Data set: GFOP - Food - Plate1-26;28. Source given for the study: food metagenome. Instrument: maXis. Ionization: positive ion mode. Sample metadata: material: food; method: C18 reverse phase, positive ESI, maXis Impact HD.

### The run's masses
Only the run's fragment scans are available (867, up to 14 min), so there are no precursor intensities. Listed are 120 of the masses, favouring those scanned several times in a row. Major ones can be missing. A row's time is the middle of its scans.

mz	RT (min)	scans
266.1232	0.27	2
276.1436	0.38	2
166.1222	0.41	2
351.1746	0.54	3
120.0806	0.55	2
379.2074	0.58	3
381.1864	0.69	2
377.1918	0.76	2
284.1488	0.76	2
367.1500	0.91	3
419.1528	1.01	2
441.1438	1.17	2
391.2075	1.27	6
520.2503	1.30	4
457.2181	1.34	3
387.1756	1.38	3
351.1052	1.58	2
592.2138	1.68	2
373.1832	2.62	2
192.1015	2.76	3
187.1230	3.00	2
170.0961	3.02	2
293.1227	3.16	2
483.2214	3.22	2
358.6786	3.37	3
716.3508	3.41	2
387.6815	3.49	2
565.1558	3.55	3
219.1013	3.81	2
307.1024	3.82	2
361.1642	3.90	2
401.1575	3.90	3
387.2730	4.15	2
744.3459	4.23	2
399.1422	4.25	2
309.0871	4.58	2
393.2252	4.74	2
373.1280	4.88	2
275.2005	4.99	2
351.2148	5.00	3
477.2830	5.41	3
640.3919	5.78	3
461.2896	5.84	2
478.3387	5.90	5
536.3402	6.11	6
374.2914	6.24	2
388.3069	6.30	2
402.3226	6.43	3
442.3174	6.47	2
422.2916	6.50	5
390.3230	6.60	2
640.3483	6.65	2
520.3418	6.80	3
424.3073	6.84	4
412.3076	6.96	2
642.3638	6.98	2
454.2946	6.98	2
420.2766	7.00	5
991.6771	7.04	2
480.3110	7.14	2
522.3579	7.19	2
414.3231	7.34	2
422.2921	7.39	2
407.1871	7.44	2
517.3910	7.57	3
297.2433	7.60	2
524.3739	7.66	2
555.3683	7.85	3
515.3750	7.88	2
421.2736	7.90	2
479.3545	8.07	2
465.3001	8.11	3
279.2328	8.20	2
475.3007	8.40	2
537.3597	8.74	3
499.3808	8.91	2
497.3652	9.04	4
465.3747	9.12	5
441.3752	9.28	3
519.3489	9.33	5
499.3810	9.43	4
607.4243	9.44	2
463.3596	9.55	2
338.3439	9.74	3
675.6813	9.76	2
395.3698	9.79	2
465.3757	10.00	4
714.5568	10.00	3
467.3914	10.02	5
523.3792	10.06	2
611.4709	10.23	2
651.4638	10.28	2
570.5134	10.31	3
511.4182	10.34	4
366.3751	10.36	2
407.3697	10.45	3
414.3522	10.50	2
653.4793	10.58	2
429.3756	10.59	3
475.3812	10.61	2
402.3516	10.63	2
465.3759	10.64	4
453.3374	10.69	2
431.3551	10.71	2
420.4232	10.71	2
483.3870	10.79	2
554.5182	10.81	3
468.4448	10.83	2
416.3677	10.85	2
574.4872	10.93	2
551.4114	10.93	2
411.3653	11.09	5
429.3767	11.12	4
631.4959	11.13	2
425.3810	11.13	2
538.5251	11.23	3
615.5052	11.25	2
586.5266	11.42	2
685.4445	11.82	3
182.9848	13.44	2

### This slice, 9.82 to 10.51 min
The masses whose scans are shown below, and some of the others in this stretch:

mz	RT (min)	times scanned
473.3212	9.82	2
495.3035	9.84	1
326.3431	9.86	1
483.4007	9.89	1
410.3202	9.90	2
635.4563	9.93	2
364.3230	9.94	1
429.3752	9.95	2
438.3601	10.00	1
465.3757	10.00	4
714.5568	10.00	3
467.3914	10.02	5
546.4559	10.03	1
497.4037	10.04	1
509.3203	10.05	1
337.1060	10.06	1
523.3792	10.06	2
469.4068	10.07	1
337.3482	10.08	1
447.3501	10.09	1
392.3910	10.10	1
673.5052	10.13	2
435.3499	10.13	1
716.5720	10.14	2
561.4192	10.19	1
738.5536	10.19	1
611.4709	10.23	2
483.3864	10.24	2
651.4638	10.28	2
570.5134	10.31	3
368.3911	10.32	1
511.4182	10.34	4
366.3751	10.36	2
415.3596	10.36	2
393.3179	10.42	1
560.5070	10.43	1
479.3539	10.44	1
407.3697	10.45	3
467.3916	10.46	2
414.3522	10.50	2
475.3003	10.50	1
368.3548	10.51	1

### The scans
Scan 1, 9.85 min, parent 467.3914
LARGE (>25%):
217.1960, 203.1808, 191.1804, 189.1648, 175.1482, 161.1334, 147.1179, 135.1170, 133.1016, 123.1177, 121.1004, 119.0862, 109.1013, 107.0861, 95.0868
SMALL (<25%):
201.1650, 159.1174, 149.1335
Ion formula C32H51O2+; adduct and structure open.
Annotated peaks: 217.1960 C16H25+ | 203.1808 C15H23+ | 201.1650 C15H21+ | 191.1804 C14H23+ | 189.1648 C14H21+ | 175.1482 C13H19+ | 161.1334 C12H17+ | 159.1174 C12H15+ | 149.1335 C11H17+ | 147.1179 C11H15+ | 135.1170 C10H15+ | 133.1016 C10H13+ | 123.1177 C9H15+ | 121.1004 C9H13+ | 119.0862 C9H11+ | 109.1013 C8H13+ | 107.0861 C8H11+ | 95.0868 C7H11+

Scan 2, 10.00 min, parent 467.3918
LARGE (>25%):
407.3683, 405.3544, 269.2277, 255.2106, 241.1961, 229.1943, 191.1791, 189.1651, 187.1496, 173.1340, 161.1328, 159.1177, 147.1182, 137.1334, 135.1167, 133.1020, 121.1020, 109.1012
Ion formula C32H51O2+; adduct and structure open.
Annotated peaks: 407.3683 C30H47+ (C2H4O2 lost) | 405.3544 C30H45+ (C2H6O2 lost) | 269.2277 C20H29+ (C12H22O2 lost) | 255.2106 C19H27+ | 241.1961 C18H25+ | 229.1943 C17H25+ | 191.1791 C14H23+ | 189.1651 C14H21+ | 187.1496 C14H19+ | 173.1340 C13H17+ | 161.1328 C12H17+ | 159.1177 C12H15+ | 147.1182 C11H15+ | 137.1334 C10H17+ | 135.1167 C10H15+ | 133.1020 C10H13+ | 121.1020 C9H13+ | 109.1012 C8H13+

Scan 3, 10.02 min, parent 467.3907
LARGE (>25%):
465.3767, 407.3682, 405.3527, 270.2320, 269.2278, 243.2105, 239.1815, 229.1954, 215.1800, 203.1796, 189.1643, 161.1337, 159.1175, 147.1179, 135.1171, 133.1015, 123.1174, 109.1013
Ion formula C32H51O2+; adduct and structure open.
Annotated peaks: 407.3682 C30H47+ (C2H4O2 lost) | 405.3527 C30H45+ (C2H6O2 lost) | 269.2278 C20H29+ (C12H22O2 lost) | 243.2105 C18H27+ | 239.1815 C18H23+ | 229.1954 C17H25+ | 215.1800 C16H23+ | 203.1796 C15H23+ | 189.1643 C14H21+ | 161.1337 C12H17+ | 159.1175 C12H15+ | 147.1179 C11H15+ | 135.1171 C10H15+ | 133.1015 C10H13+ | 123.1174 C9H15+ | 109.1013 C8H13+

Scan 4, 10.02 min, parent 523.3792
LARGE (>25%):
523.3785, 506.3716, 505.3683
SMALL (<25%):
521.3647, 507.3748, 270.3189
Ion C34H51O4+; neutral C34H50O4, RDBE 10; structure open.
Annotated peaks: 523.3785 precursor | 505.3683 C34H49O3+ (H2O lost)

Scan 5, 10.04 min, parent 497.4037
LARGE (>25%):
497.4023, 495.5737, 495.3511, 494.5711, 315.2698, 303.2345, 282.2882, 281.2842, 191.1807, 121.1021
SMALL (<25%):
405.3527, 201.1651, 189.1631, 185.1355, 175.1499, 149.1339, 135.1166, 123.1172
Fragments with one fitting formula: 149.1339 C11H17+, 121.1021 C9H13+. Tentative formulas, best first: C30H57O3S+, score 0.09. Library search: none.

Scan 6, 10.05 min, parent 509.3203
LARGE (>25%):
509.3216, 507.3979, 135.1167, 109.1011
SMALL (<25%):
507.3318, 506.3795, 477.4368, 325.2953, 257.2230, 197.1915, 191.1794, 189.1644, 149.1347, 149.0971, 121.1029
Best ion formula, uncertain: C30H47NaO3P+. Another ion of the same compound would help confirm this.

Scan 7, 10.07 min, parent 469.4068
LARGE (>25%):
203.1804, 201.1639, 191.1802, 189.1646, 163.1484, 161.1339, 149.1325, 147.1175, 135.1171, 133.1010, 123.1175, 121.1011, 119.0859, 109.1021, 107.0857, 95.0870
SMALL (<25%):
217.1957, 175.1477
Ion C32H53O2+, likely [M+H]+ of C32H52O2; structure open.
Annotated peaks: 217.1957 C16H25+ | 203.1804 C15H23+ | 201.1639 C15H21+ | 191.1802 C14H23+ | 189.1646 C14H21+ | 175.1477 C13H19+ | 163.1484 C12H19+ | 161.1339 C12H17+ | 149.1325 C11H17+ | 147.1175 C11H15+ | 135.1171 C10H15+ | 133.1010 C10H13+ | 123.1175 C9H15+ | 121.1011 C9H13+ | 119.0859 C9H11+ | 109.1021 C8H13+ | 107.0857 C8H11+ | 95.0870 C7H11+

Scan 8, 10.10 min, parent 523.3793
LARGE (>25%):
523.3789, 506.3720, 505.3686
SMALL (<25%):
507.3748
Precursor loses H2O to 505.3686. Tentative formulas, best first: C29H51N2O6+, score 0.12. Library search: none.

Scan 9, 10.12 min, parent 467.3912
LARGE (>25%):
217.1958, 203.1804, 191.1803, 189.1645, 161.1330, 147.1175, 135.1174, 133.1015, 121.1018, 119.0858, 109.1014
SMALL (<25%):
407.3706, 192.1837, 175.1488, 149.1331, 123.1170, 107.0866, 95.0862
Ion formula C32H51O2+; adduct and structure open.
Annotated peaks: 407.3706 C30H47+ (C2H4O2 lost) | 217.1958 C16H25+ | 203.1804 C15H23+ | 191.1803 C14H23+ | 189.1645 C14H21+ | 175.1488 C13H19+ | 161.1330 C12H17+ | 149.1331 C11H17+ | 147.1175 C11H15+ | 135.1174 C10H15+ | 133.1015 C10H13+ | 123.1170 C9H15+ | 121.1018 C9H13+ | 119.0858 C9H11+ | 109.1014 C8H13+ | 107.0866 C8H11+ | 95.0862 C7H11+

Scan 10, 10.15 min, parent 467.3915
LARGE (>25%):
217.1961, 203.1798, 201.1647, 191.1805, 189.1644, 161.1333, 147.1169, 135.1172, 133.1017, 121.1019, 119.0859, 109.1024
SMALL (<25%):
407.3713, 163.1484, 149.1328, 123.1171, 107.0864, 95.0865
Ion formula C32H51O2+; adduct and structure open.
Annotated peaks: 407.3713 C30H47+ (C2H4O2 lost) | 217.1961 C16H25+ | 203.1798 C15H23+ | 201.1647 C15H21+ | 191.1805 C14H23+ | 189.1644 C14H21+ | 163.1484 C12H19+ | 161.1333 C12H17+ | 149.1328 C11H17+ | 147.1169 C11H15+ | 135.1172 C10H15+ | 133.1017 C10H13+ | 123.1171 C9H15+ | 121.1019 C9H13+ | 119.0859 C9H11+ | 109.1024 C8H13+ | 107.0864 C8H11+ | 95.0865 C7H11+

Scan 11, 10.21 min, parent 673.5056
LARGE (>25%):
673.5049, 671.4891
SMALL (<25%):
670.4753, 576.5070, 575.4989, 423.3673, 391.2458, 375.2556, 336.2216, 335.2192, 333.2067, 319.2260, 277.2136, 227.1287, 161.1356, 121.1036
Best ion formula, uncertain: C39H70NaO7+. A better scan would help confirm this.

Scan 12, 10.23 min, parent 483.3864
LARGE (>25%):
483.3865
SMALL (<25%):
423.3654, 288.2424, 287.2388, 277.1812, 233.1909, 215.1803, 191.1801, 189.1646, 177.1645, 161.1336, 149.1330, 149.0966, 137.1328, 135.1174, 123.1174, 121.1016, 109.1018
Tentatively CC(=O)OC1CCC2(C)C(CCC3(C)C2C(=O)C=C2C4C(C)C(C)CCC4(C)CCC23C)C1(C)C or a related isomer (C32H50O3, [M+H]+). Likely class: Prenol lipids.
Annotated peaks: 483.3865 precursor | 423.3654 C30H47O+ (C2H4O2 lost) | 287.2388 C20H31O+ (C12H20O2 lost) | 277.1812 C17H25O3+ | 233.1909 C16H25O+ | 215.1803 C16H23+ | 191.1801 C14H23+ | 189.1646 C14H21+ | 177.1645 C13H21+ | 161.1336 C12H17+ | 149.1330 C11H17+ | 149.0966 C10H13O+ | 137.1328 C10H17+ | 135.1174 C10H15+ | 123.1174 C9H15+ | 121.1016 C9H13+ | 109.1018 C8H13+
Possible structures for C32H50O3 [M+H]+ (probability): CC(=O)OC1CCC2(C)C(CCC3(C)C2C(=O)C=C2C4C(C)C(C)CCC4(C)CCC23C)C1(C)C 0.17 | CC(=O)OC1CCC2(C)C(CCC3(C)C2C(=O)C=C2C4CC(C)(C)CCC4(C)CCC23C)C1(C)C 0.09 | CC(=O)OC1CCC2(C)C3=CC(=O)C4C5CC(C)(C)CCC5(C)CCC4(C)C3(C)CCC2C1(C)C 0.04 | CC(=O)OC1CCC2(C)C(CCC3(C)C2C(=O)C=C2C4C(C(C)C)CCC4(C)CCC23C)C1(C)C 0.04 | not listed 0.66

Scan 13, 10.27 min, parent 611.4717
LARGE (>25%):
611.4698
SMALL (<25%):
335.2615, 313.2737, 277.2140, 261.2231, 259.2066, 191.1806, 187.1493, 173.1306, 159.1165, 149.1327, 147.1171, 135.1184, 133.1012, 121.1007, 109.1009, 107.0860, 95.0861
Best ion formula, uncertain: C39H63O5+.
Annotated peaks: 611.4698 precursor | 335.2615 C21H35O3+ | 313.2737 C19H37O3+ | 277.2140 C18H29O2+ | 261.2231 C18H29O+ | 259.2066 C18H27O+ | 191.1806 C14H23+ | 187.1493 C14H19+ | 173.1306 C13H17+ | 159.1165 C12H15+ | 149.1327 C11H17+ | 147.1171 C11H15+ | 135.1184 C10H15+ | 133.1012 C10H13+ | 121.1007 C9H13+ | 109.1009 C8H13+ | 107.0860 C8H11+ | 95.0861 C7H11+

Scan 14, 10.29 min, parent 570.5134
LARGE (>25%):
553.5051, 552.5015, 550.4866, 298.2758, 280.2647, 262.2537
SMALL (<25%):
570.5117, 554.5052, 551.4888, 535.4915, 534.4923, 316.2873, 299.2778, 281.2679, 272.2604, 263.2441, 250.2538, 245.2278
Ion C34H68NO5+, likely [M+H]+ of C34H67NO5; structure open.
Annotated peaks: 570.5117 precursor | 552.5015 C34H66NO4+ (H2O lost) | 534.4923 C34H64NO3+ (2 H2O lost) | 316.2873 C18H38NO3+ | 298.2758 C18H36NO2+ | 280.2647 C18H34NO+ | 272.2604 C16H34NO2+ | 262.2537 C18H32N+ | 250.2538 C17H32N+ | 245.2278 C18H29+

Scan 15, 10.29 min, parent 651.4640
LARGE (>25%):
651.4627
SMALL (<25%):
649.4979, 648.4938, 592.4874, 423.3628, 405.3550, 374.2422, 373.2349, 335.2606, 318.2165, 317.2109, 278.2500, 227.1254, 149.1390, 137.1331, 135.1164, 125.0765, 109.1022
Best ion formula, uncertain: C39H64NaO6+.
Annotated peaks: 651.4627 precursor | 335.2606 C21H35O3+ | 137.1331 C10H17+ | 135.1164 C10H15+ | 109.1022 C8H13+

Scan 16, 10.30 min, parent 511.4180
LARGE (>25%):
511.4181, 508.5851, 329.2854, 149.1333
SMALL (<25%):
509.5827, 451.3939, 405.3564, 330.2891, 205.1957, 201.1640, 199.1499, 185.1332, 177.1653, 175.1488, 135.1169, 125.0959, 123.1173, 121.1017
Precursor loses C2H4O2 to 451.3939. Fragments with one fitting formula: 149.1333 C11H17+, 123.1173 C9H15+, 121.1017 C9H13+. No formula scored well. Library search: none.

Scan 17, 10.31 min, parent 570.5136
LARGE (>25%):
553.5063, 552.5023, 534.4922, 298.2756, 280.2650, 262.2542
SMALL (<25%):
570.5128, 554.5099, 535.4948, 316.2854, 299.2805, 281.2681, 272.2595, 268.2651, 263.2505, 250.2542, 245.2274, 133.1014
Ion C34H68NO5+, likely [M+H]+ of C34H67NO5; structure open.
Annotated peaks: 570.5128 precursor | 552.5023 C34H66NO4+ (H2O lost) | 534.4922 C34H64NO3+ (2 H2O lost) | 316.2854 C18H38NO3+ | 298.2756 C18H36NO2+ | 280.2650 C18H34NO+ | 272.2595 C16H34NO2+ | 268.2651 C17H34NO+ | 262.2542 C18H32N+ | 250.2542 C17H32N+ | 245.2274 C18H29+ | 133.1014 C10H13+

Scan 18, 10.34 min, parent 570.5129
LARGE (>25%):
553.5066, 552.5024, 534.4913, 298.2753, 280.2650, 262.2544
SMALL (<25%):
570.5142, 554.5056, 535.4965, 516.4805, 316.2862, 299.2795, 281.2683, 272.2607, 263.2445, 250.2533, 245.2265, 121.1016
Ion C34H68NO5+, likely [M+H]+ of C34H67NO5; structure open.
Annotated peaks: 570.5142 precursor | 552.5024 C34H66NO4+ (H2O lost) | 534.4913 C34H64NO3+ (2 H2O lost) | 516.4805 C34H62NO2+ (3 H2O lost) | 316.2862 C18H38NO3+ | 298.2753 C18H36NO2+ | 280.2650 C18H34NO+ | 272.2607 C16H34NO2+ | 262.2544 C18H32N+ | 250.2533 C17H32N+ | 245.2265 C18H29+ | 121.1016 C9H13+

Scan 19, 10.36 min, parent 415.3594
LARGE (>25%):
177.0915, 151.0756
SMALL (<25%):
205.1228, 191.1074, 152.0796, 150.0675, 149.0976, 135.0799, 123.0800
Best ion formula, uncertain: C28H47O2+.
Annotated peaks: 205.1228 C13H17O2+ | 191.1074 C12H15O2+ | 177.0915 C11H13O2+ | 151.0756 C9H11O2+ | 149.0976 C10H13O+ | 135.0799 C9H11O+ | 123.0800 C8H11O+
Possible structures for C28H46O2 [M+H]+ (probability): CC(C)=CCCC(C)CCCC(C)CCCC1(C)CCc2cc(O)c(C)c(C)c2O1 0.28 | CC(C)=CCCC(C)CCCC(C)CCCC1(C)CCc2c(C)c(O)cc(C)c2O1 0.13 | not listed 0.59

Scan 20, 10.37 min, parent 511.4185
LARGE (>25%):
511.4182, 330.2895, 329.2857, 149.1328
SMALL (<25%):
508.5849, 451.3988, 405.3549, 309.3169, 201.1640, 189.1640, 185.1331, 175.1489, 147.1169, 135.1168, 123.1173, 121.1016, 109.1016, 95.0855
Precursor loses C2H4O2 to 451.3988. Tentative formulas, best first: C34H55O3+, score 0.16. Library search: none.

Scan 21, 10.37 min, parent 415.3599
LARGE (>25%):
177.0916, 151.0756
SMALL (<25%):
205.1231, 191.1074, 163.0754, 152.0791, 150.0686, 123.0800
Best ion formula, uncertain: C28H47O2+. Likely class: Prenol lipids.
Annotated peaks: 205.1231 C13H17O2+ | 191.1074 C12H15O2+ | 177.0916 C11H13O2+ | 151.0756 C9H11O2+ | 123.0800 C8H11O+
Possible structures for C28H46O2 [M+H]+ (probability): CC(C)=CCCC(C)CCCC(C)CCCC1(C)CCc2cc(O)c(C)c(C)c2O1 0.28 | CC(C)=CCCC(C)CCCC(C)CCCC1(C)CCc2c(C)c(O)cc(C)c2O1 0.13 | not listed 0.59

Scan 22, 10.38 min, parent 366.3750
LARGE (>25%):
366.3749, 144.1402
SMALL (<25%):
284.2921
Ion formula C24H48NO+; adduct and structure open. A better scan would help confirm this.
Annotated peaks: 366.3749 precursor | 284.2921 C18H38NO+ (C6H10 lost) | 144.1402 C8H18NO+

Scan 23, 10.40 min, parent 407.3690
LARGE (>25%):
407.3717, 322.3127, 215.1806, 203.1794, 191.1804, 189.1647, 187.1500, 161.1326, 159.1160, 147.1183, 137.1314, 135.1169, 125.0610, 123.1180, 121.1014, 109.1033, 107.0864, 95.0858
Ion formula C30H47+; adduct and structure open. A better scan would help confirm this.
Annotated peaks: 407.3717 precursor | 215.1806 C16H23+ (C14H24 lost) | 203.1794 C15H23+ | 191.1804 C14H23+ | 189.1647 C14H21+ | 187.1500 C14H19+ | 161.1326 C12H17+ | 159.1160 C12H15+ | 147.1183 C11H15+ | 137.1314 C10H17+ | 135.1169 C10H15+ | 123.1180 C9H15+ | 121.1014 C9H13+ | 107.0864 C8H11+ | 95.0858 C7H11+

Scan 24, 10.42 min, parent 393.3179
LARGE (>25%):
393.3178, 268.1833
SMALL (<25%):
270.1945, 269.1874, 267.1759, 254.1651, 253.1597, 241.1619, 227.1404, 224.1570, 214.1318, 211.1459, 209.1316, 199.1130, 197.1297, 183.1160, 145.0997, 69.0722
Tentative formulas, best first: C28H41O+, score 0.44. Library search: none.

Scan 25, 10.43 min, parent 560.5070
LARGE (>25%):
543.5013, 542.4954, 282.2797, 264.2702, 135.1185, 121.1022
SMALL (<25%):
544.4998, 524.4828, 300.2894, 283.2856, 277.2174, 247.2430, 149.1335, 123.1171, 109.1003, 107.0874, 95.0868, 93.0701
Ion C36H66NO3+, likely [M+H]+ of C36H65NO3; structure open.
Annotated peaks: 542.4954 C36H64NO2+ (H2O lost) | 524.4828 C36H62NO+ (2 H2O lost) | 300.2894 C18H38NO2+ | 282.2797 C18H36NO+ | 277.2174 C18H29O2+ | 264.2702 C18H34N+ | 247.2430 C18H31+ | 149.1335 C11H17+ | 135.1185 C10H15+ | 123.1171 C9H15+ | 121.1022 C9H13+ | 109.1003 C8H13+ | 107.0874 C8H11+ | 95.0868 C7H11+ | 93.0701 C7H9+

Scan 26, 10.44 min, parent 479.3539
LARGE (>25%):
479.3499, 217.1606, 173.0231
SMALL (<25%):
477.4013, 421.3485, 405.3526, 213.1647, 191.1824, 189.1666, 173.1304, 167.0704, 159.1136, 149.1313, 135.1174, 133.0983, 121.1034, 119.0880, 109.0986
Best ion formula, uncertain: C32H47O3+.
Annotated peaks: 479.3499 precursor | 421.3485 C30H45O+ (C2H2O2 lost) | 405.3526 C30H45+ (C2H2O3 lost) | 217.1606 C15H21O+ | 213.1647 C16H21+ | 167.0704 C9H11O3+ | 149.1313 C11H17+ | 135.1174 C10H15+

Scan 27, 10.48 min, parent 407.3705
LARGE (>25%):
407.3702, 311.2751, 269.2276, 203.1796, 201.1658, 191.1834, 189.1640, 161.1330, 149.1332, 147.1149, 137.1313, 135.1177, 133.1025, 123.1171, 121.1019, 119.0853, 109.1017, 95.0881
Ion formula C30H47+; adduct and structure open. A better scan would help confirm this.
Annotated peaks: 407.3702 precursor | 311.2751 C23H35+ (C7H12 lost) | 269.2276 C20H29+ (C10H18 lost) | 203.1796 C15H23+ | 201.1658 C15H21+ | 189.1640 C14H21+ | 161.1330 C12H17+ | 149.1332 C11H17+ | 137.1313 C10H17+ | 135.1177 C10H15+ | 133.1025 C10H13+ | 123.1171 C9H15+ | 121.1019 C9H13+ | 119.0853 C9H11+ | 109.1017 C8H13+

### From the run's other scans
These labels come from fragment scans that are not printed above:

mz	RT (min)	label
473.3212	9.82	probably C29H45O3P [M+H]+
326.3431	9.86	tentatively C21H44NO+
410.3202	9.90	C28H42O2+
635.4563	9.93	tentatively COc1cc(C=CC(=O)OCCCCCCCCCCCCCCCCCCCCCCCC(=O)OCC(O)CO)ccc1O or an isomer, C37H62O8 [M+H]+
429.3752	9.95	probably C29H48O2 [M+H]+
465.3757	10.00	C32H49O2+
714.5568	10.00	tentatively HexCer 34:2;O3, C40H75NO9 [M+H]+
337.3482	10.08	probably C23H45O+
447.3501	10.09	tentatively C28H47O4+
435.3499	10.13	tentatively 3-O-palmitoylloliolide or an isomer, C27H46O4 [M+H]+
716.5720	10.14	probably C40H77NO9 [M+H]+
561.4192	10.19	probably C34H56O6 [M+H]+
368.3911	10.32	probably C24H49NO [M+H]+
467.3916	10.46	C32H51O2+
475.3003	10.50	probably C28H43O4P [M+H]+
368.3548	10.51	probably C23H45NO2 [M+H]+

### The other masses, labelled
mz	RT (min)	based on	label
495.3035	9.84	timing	probably [M+Na]+ of the molecule that gives 473.3212 (C29H45O3P)
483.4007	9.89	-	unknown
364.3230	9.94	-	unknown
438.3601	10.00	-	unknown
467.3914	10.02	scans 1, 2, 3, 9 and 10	C32H51O2+
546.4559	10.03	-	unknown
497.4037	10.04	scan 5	unknown
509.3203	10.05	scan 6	tentatively C30H47NaO3P+
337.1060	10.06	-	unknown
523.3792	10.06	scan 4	C34H51O4+
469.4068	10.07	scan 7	probably C32H52O2 [M+H]+
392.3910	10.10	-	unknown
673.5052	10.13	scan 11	tentatively C39H70NaO7+
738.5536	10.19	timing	probably [M+Na]+ of the molecule that gives 716.5720 (C40H77NO9)
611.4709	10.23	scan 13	tentatively C39H63O5+
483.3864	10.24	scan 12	tentatively CC(=O)OC1CCC2(C)C(CCC3(C)C2C(=O)C=C2C4C(C)C(C)CCC4(C)CCC23C)C1(C)C or an isomer, C32H50O3 [M+H]+
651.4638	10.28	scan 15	tentatively C39H64NaO6+
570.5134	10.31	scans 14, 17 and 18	probably C34H67NO5 [M+H]+
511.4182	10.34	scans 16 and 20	unknown
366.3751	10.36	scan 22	probably C24H48NO+
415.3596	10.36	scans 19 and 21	tentatively C28H47O2+
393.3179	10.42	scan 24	unknown
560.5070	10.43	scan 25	probably C36H65NO3 [M+H]+
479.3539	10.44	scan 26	tentatively C32H47O3+
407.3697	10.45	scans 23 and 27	probably C30H47+
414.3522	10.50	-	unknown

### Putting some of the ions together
- At 9.82 min, 2 masses probably come from one molecule, C29H45O3P: 473.3212 [M+H]+ and 495.3035 [M+Na]+.
- At 10.14 min, 2 masses probably come from one molecule, C40H77NO9: 716.5720 [M+H]+ and 738.5536 [M+Na]+.